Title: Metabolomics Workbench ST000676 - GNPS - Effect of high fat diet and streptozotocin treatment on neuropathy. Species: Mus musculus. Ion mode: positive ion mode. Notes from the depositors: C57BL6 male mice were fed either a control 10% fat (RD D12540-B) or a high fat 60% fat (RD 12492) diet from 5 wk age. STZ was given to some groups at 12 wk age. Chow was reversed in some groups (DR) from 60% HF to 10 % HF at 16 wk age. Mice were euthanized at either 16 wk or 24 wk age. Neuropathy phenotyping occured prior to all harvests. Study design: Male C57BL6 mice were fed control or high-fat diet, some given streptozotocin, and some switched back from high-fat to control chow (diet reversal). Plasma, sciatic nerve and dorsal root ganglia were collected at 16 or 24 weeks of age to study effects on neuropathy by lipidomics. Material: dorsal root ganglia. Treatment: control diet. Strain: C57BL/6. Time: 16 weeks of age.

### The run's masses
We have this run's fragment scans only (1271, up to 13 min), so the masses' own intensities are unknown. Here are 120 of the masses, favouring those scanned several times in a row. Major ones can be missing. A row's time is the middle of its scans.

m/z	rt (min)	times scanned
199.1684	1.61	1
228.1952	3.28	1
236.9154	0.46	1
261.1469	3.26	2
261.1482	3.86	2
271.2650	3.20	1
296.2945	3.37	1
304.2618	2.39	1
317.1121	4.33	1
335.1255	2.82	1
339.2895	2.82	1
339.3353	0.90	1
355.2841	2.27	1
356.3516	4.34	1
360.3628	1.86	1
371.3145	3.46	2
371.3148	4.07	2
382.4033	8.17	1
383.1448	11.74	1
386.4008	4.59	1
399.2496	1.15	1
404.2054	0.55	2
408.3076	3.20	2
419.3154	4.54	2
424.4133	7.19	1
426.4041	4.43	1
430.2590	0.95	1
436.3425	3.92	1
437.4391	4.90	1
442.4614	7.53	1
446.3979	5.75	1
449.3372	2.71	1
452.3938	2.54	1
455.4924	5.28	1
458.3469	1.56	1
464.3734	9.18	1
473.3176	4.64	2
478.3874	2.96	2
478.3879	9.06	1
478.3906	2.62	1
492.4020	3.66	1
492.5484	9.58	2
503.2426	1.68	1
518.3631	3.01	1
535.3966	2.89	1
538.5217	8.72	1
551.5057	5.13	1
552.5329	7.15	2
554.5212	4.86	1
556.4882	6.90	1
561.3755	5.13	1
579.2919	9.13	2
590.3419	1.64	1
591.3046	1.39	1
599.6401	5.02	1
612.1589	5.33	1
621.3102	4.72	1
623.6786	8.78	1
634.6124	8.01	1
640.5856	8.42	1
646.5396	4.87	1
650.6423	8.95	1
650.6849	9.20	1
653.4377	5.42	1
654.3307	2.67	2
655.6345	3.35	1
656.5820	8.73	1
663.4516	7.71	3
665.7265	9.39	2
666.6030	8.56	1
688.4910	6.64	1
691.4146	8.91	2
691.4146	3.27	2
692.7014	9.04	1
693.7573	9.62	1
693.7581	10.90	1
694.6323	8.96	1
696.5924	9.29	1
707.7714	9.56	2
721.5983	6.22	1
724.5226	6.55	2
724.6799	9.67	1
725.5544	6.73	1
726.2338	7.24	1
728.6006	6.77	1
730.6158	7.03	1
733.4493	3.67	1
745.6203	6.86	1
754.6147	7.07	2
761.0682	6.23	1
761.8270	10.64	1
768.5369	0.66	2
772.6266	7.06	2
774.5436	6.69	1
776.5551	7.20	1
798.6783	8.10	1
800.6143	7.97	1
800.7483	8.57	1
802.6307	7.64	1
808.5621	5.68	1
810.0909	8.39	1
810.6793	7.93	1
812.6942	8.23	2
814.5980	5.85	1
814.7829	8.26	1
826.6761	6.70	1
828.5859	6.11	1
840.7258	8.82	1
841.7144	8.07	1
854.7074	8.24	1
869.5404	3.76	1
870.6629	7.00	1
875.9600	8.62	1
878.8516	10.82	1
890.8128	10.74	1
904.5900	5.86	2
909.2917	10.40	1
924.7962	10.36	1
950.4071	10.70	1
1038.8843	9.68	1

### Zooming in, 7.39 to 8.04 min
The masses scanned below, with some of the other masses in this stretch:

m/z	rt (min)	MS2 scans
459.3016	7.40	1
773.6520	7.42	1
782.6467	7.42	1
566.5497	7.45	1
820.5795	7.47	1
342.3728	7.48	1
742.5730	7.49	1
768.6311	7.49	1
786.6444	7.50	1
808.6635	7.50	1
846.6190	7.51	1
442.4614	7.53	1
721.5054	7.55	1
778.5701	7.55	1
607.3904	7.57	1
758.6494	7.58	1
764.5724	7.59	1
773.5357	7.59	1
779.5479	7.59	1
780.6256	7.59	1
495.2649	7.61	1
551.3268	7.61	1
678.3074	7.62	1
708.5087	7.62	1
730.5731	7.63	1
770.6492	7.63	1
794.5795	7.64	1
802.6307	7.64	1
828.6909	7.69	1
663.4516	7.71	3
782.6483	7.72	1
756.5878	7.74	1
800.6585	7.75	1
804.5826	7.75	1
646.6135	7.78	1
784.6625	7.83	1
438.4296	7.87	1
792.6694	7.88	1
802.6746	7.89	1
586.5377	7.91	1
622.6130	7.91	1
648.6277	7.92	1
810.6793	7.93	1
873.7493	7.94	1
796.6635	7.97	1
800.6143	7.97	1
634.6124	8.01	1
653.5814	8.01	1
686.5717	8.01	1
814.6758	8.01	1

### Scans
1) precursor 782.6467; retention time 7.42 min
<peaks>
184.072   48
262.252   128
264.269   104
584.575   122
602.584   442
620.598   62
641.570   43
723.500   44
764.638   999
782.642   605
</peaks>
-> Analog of HexCer 42:2;O2; mass difference -28.0313, -C2H4. So [M+H]+ of C46H87NO8. The scaffold is a hypothesis.
Peak formulas, by exact mass: 782.642 = C46H88NO8+ precursor; 764.638 = C46H86NO7+ (loss of H2O); 602.584 = C40H76NO2+ (loss of C6H12O6); 584.575 = C40H74NO+ (loss of C6H14O7); 262.252 = C18H32N+

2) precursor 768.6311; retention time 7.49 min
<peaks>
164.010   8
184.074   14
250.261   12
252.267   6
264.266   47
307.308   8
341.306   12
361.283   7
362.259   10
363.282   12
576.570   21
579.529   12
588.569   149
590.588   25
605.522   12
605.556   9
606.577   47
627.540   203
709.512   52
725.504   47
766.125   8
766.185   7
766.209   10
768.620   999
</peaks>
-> C45H86NO8+; most likely C45H85NO8 as [M+H]+. No structure assigned.
Peak formulas, by exact mass: 606.577 = C39H76NO3+ (loss of C6H10O5); 590.588 = C39H76NO2+ (loss of C6H10O6); 588.569 = C39H74NO2+ (loss of C6H12O6); 576.570 = C38H74NO2+ (loss of C7H12O6); 341.306 = C21H41O3+

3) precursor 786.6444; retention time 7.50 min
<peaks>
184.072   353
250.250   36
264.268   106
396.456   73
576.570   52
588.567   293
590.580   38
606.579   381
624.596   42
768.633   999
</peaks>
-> Neutral losses: H2O to 768.633, C6H12O6 to 606.579.

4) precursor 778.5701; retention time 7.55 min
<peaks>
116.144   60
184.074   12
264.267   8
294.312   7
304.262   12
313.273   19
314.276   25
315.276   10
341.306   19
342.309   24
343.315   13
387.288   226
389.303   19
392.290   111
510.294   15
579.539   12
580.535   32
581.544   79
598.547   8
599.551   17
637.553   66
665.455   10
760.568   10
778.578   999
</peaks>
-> The ion is C45H81NO7P+. Likely class: Glycerophospholipids.
Peak formulas, by exact mass: 778.578 = C45H81NO7P+ precursor; 760.568 = C45H79NO6P+ (loss of H2O); 665.455 = C38H66O7P+ (loss of C7H15N); 510.294 = C27H45NO6P+; 392.290 = C20H43NO4P+; 389.303 = C25H41O3+; 387.288 = C25H39O3+; 341.306 = C21H41O3+; 313.273 = C19H37O3+; 304.262 = C20H34NO+; 184.074 = C5H15NO4P+; 116.144 = C7H18N+

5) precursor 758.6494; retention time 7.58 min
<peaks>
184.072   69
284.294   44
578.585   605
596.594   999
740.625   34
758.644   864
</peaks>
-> Likely the lipid HexCer 38:0;O2 (C44H87NO8, [M+H]+).
Peak formulas, by exact mass: 758.644 = C44H88NO8+ precursor; 596.594 = C38H78NO3+ (loss of C6H10O5); 578.585 = C38H76NO2+ (loss of C6H12O6); 284.294 = C18H38NO+

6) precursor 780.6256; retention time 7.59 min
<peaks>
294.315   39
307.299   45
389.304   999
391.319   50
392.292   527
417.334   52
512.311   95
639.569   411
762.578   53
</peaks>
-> Elutes with scan 5, and the two masses fit one molecule, C44H87NO8, as [M+H]+ there and [M+Na]+ here. A weak lead: HexCer 38:0;O2, C44H87NO8, [M+Na]+. Another ion of the same compound would help confirm this.

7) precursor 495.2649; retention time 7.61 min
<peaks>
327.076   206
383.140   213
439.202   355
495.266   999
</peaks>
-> Tentatively tris(4-tert-butylphenyl) phosphate, CC(C)(C)c1ccc(OP(=O)(Oc2ccc(C(C)(C)C)cc2)Oc2ccc(C(C)(C)C)cc2)cc1 (C30H39O4P, [M+H]+). Likely class: Organic phosphoric acids and derivatives.
Structure candidates for C30H39O4P [M+H]+, most likely first: 0.52 tris(4-tert-butylphenyl) phosphate, CC(C)(C)c1ccc(OP(=O)(Oc2ccc(C(C)(C)C)cc2)Oc2ccc(C(C)(C)C)cc2)cc1; 0.09 Tris(tert-butylphenyl) phosphate, CC(C)(C)c1ccccc1OP(=O)(Oc1ccccc1C(C)(C)C)Oc1ccccc1C(C)(C)C; 0.06 tris[4-(2-methylpropyl)phenyl] phosphate, CC(C)Cc1ccc(OP(=O)(Oc2ccc(CC(C)C)cc2)Oc2ccc(CC(C)C)cc2)cc1; 0.33 not listed
Peak formulas, by exact mass: 495.266 = C30H40O4P+ precursor; 439.202 = C26H32O4P+ (loss of C4H8); 383.140 = C22H24O4P+ (loss of C8H16); 327.076 = C18H16O4P+ (loss of C12H24)

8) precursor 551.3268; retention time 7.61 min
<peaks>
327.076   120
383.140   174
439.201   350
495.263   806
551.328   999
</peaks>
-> C34H48O4P+; most likely C34H47O4P as [M+H]+. No structure assigned.
Structure candidates for C34H47O4P [M+H]+, most likely first: 0.28 bis(2,4-ditert-butylphenyl) phenyl phosphate, CC(C)(C)c1ccc(OP(=O)(Oc2ccccc2)Oc2ccc(C(C)(C)C)cc2C(C)(C)C)c(C(C)(C)C)c1; 0.03 CC(C)(C)c1ccc(OP(=O)(Oc2ccc(C(C)(C)C)cc2)Oc2ccc(C(C)(C)C)cc2C(C)(C)C)cc1 (in silico); 0.69 not listed
Peak formulas, by exact mass: 551.328 = C34H48O4P+ precursor; 495.263 = C30H40O4P+ (loss of C4H8); 439.201 = C26H32O4P+ (loss of C8H16); 383.140 = C22H24O4P+ (loss of C12H24); 327.076 = C18H16O4P+

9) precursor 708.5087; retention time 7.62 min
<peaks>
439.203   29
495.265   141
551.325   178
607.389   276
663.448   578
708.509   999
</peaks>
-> Ranked ion formulas (unconfirmed): C37H76NO7P2+ 0.34.

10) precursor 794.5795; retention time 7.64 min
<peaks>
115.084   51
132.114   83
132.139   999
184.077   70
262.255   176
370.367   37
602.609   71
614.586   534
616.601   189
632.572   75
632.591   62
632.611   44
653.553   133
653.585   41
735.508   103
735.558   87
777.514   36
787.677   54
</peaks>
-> Ion formula probably C44H86KNO6P+. Another ion of the same compound would help confirm this.
Peak formulas, by exact mass: 735.508 = C41H77KO6P+ (loss of C3H9N); 616.601 = C41H78NO2+ (loss of C3H8KO4P); 614.586 = C41H76NO2+; 132.139 = C7H18NO+

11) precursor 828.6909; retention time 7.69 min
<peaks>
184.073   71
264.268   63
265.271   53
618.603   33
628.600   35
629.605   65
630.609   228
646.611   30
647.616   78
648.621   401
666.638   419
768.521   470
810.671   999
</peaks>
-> The ion is C48H94NO9+.

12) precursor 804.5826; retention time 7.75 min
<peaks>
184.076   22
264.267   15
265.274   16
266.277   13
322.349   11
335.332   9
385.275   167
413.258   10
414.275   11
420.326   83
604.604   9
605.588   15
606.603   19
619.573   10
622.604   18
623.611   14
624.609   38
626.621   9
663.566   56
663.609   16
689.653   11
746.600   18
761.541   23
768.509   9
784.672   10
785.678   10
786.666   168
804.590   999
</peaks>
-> The ion is C47H83NO7P+. Likely class: Glycerophospholipids.
Peak formulas, by exact mass: 804.590 = C47H83NO7P+ precursor; 663.609 = C46H79O2+ (loss of CH4NO5P); 626.621 = C43H80NO+ (loss of C4H3O6P); 624.609 = C43H78NO+ (loss of C4H5O6P); 623.611 = C44H79O+ (loss of C3H4NO6P); 605.588 = C40H77O3+ (loss of C7H6NO4P); 604.604 = C40H78NO2+ (loss of C7H5O5P); 414.275 = C22H41NO4P+; 385.275 = C25H37O3+; 335.332 = C23H43O+; 264.267 = C18H34N+; 184.076 = C12H10NO+

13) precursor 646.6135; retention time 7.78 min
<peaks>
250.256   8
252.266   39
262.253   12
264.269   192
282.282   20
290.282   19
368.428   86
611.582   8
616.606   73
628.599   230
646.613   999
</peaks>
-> Ion formula probably C42H80NO3+. A better scan would help confirm this.
Peak formulas, by exact mass: 646.613 = C42H80NO3+ precursor; 628.599 = C42H78NO2+ (loss of H2O); 616.606 = C41H78NO2+ (loss of CH2O); 290.282 = C20H36N+; 264.269 = C18H34N+; 262.253 = C18H32N+

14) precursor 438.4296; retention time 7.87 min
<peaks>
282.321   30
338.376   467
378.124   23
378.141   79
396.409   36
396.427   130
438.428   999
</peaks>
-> Ranked ion formulas (unconfirmed): C28H56NO2+ 0.45.

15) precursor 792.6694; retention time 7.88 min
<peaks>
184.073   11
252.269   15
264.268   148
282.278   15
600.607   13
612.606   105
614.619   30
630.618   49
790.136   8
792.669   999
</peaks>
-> A weak lead: HexCer 42:2;O2, C48H91NO8, [M+H-H2O]+.
Peak formulas, by exact mass: 792.669 = C48H90NO7+ precursor; 630.618 = C42H80NO2+ (loss of C6H10O5); 614.619 = C42H80NO+ (loss of C6H10O6); 612.606 = C42H78NO+ (loss of C6H12O6); 600.607 = C41H78NO+ (loss of C7H12O6); 282.278 = C18H36NO+; 264.268 = C18H34N+; 252.269 = C17H34N+

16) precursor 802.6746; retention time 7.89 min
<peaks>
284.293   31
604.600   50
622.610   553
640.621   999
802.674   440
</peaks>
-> Likely the lipid HexCer 40:0;O3 (C46H91NO9, [M+H]+).
Peak formulas, by exact mass: 802.674 = C46H92NO9+ precursor; 640.621 = C40H82NO4+ (loss of C6H10O5); 622.610 = C40H80NO3+ (loss of C6H12O6); 604.600 = C40H78NO2+ (loss of C6H14O7)

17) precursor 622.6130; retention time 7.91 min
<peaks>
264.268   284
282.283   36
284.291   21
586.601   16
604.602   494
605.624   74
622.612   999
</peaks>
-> Neutral losses: H2O to 604.602. Ranked ion formulas (unconfirmed): C40H80NO3+ 0.92. If right, neutral C40H79NO3, [M+H]+. Under C40H80NO3+: fragment formulas: 604.602 C40H78NO2+, 264.268 C18H34N+. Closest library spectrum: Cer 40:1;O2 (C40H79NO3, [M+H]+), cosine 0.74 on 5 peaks; too weak to name it.

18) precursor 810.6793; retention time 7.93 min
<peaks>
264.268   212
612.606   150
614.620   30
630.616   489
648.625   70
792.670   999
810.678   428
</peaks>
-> Appears at about the same time as scan 15, and the two masses fit one molecule, C48H91NO8, as [M+H-H2O]+ there and [M+H]+ here. A weak lead: HexCer 42:2;O2, C48H91NO8, [M+H]+.
Peak formulas, by exact mass: 810.678 = C48H92NO8+ precursor; 792.670 = C48H90NO7+ (loss of H2O); 648.625 = C42H82NO3+ (loss of C6H10O5); 630.616 = C42H80NO2+ (loss of C6H12O6); 612.606 = C42H78NO+ (loss of C6H14O7); 264.268 = C18H34N+

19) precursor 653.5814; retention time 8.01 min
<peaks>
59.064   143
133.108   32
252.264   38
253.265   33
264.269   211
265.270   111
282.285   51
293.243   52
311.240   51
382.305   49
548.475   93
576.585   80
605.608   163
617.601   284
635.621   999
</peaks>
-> The ion is C39H77N2O5+. Another ion of the same compound would help confirm this.

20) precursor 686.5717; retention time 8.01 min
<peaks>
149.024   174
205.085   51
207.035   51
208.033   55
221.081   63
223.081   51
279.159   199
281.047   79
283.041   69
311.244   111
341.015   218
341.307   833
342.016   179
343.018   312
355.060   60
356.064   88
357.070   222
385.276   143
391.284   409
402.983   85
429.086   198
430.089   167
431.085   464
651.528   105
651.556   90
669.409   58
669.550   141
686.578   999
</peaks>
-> The ion is C43H76NO5+. A better scan would help confirm this.

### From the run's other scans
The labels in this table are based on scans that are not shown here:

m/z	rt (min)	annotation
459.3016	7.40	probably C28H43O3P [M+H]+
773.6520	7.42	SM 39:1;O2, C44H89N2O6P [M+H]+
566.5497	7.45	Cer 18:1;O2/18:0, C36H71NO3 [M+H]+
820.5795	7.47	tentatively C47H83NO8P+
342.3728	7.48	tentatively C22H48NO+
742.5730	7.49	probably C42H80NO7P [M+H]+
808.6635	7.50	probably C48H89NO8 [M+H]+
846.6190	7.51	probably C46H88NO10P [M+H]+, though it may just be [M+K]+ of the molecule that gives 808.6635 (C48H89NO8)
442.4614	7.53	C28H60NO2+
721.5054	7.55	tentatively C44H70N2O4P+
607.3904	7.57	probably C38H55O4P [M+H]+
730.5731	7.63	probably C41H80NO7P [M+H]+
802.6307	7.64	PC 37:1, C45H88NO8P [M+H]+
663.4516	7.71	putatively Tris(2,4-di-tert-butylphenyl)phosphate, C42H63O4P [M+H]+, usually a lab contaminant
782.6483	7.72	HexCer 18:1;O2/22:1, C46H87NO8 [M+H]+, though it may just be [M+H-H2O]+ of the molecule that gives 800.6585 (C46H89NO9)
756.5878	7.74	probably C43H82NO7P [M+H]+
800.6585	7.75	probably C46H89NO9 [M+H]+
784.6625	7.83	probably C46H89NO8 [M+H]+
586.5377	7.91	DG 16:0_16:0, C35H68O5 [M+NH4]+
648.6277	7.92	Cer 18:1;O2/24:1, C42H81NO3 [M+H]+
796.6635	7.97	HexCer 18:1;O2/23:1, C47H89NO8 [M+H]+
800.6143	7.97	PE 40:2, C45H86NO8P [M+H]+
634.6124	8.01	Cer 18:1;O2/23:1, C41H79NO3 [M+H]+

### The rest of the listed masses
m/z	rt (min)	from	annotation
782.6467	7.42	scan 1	probably C46H87NO8 [M+H]+
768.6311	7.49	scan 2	probably C45H85NO8 [M+H]+
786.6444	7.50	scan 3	no label
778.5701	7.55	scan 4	C45H81NO7P+
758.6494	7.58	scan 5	likely HexCer 38:0;O2, C44H87NO8 [M+H]+
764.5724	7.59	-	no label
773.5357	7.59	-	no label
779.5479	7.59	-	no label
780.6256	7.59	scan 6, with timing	probably [M+Na]+ of the molecule that gives 758.6494 (likely HexCer 38:0;O2)
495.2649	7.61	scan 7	tentatively tris(4-tert-butylphenyl) phosphate, C30H39O4P [M+H]+, usually a lab contaminant
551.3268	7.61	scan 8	probably C34H47O4P [M+H]+
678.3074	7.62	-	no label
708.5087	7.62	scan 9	no label
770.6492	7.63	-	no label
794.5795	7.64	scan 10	tentatively C44H86KNO6P+
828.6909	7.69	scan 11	probably C48H94NO9+
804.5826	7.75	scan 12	C47H83NO7P+
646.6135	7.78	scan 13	tentatively C42H80NO3+
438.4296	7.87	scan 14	no label
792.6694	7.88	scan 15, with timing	probably [M+H-H2O]+ of the molecule that gives 810.6793 (tentatively HexCer 42:2;O2)
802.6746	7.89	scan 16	likely HexCer 40:0;O3, C46H91NO9 [M+H]+
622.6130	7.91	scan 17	no label
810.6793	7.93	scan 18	tentatively HexCer 42:2;O2, C48H91NO8 [M+H]+
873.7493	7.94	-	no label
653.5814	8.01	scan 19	probably C39H77N2O5+
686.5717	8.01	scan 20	probably C43H76NO5+
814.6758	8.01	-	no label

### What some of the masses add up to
- At 7.58 min, 2 masses probably come from one molecule, likely HexCer 38:0;O2 (C44H87NO8): 758.6494 [M+H]+ and 780.6256 [M+Na]+.
- At 7.93 min, 2 masses probably come from one molecule, tentatively HexCer 42:2;O2 (C48H91NO8): 810.6793 [M+H]+ and 792.6694 [M+H-H2O]+.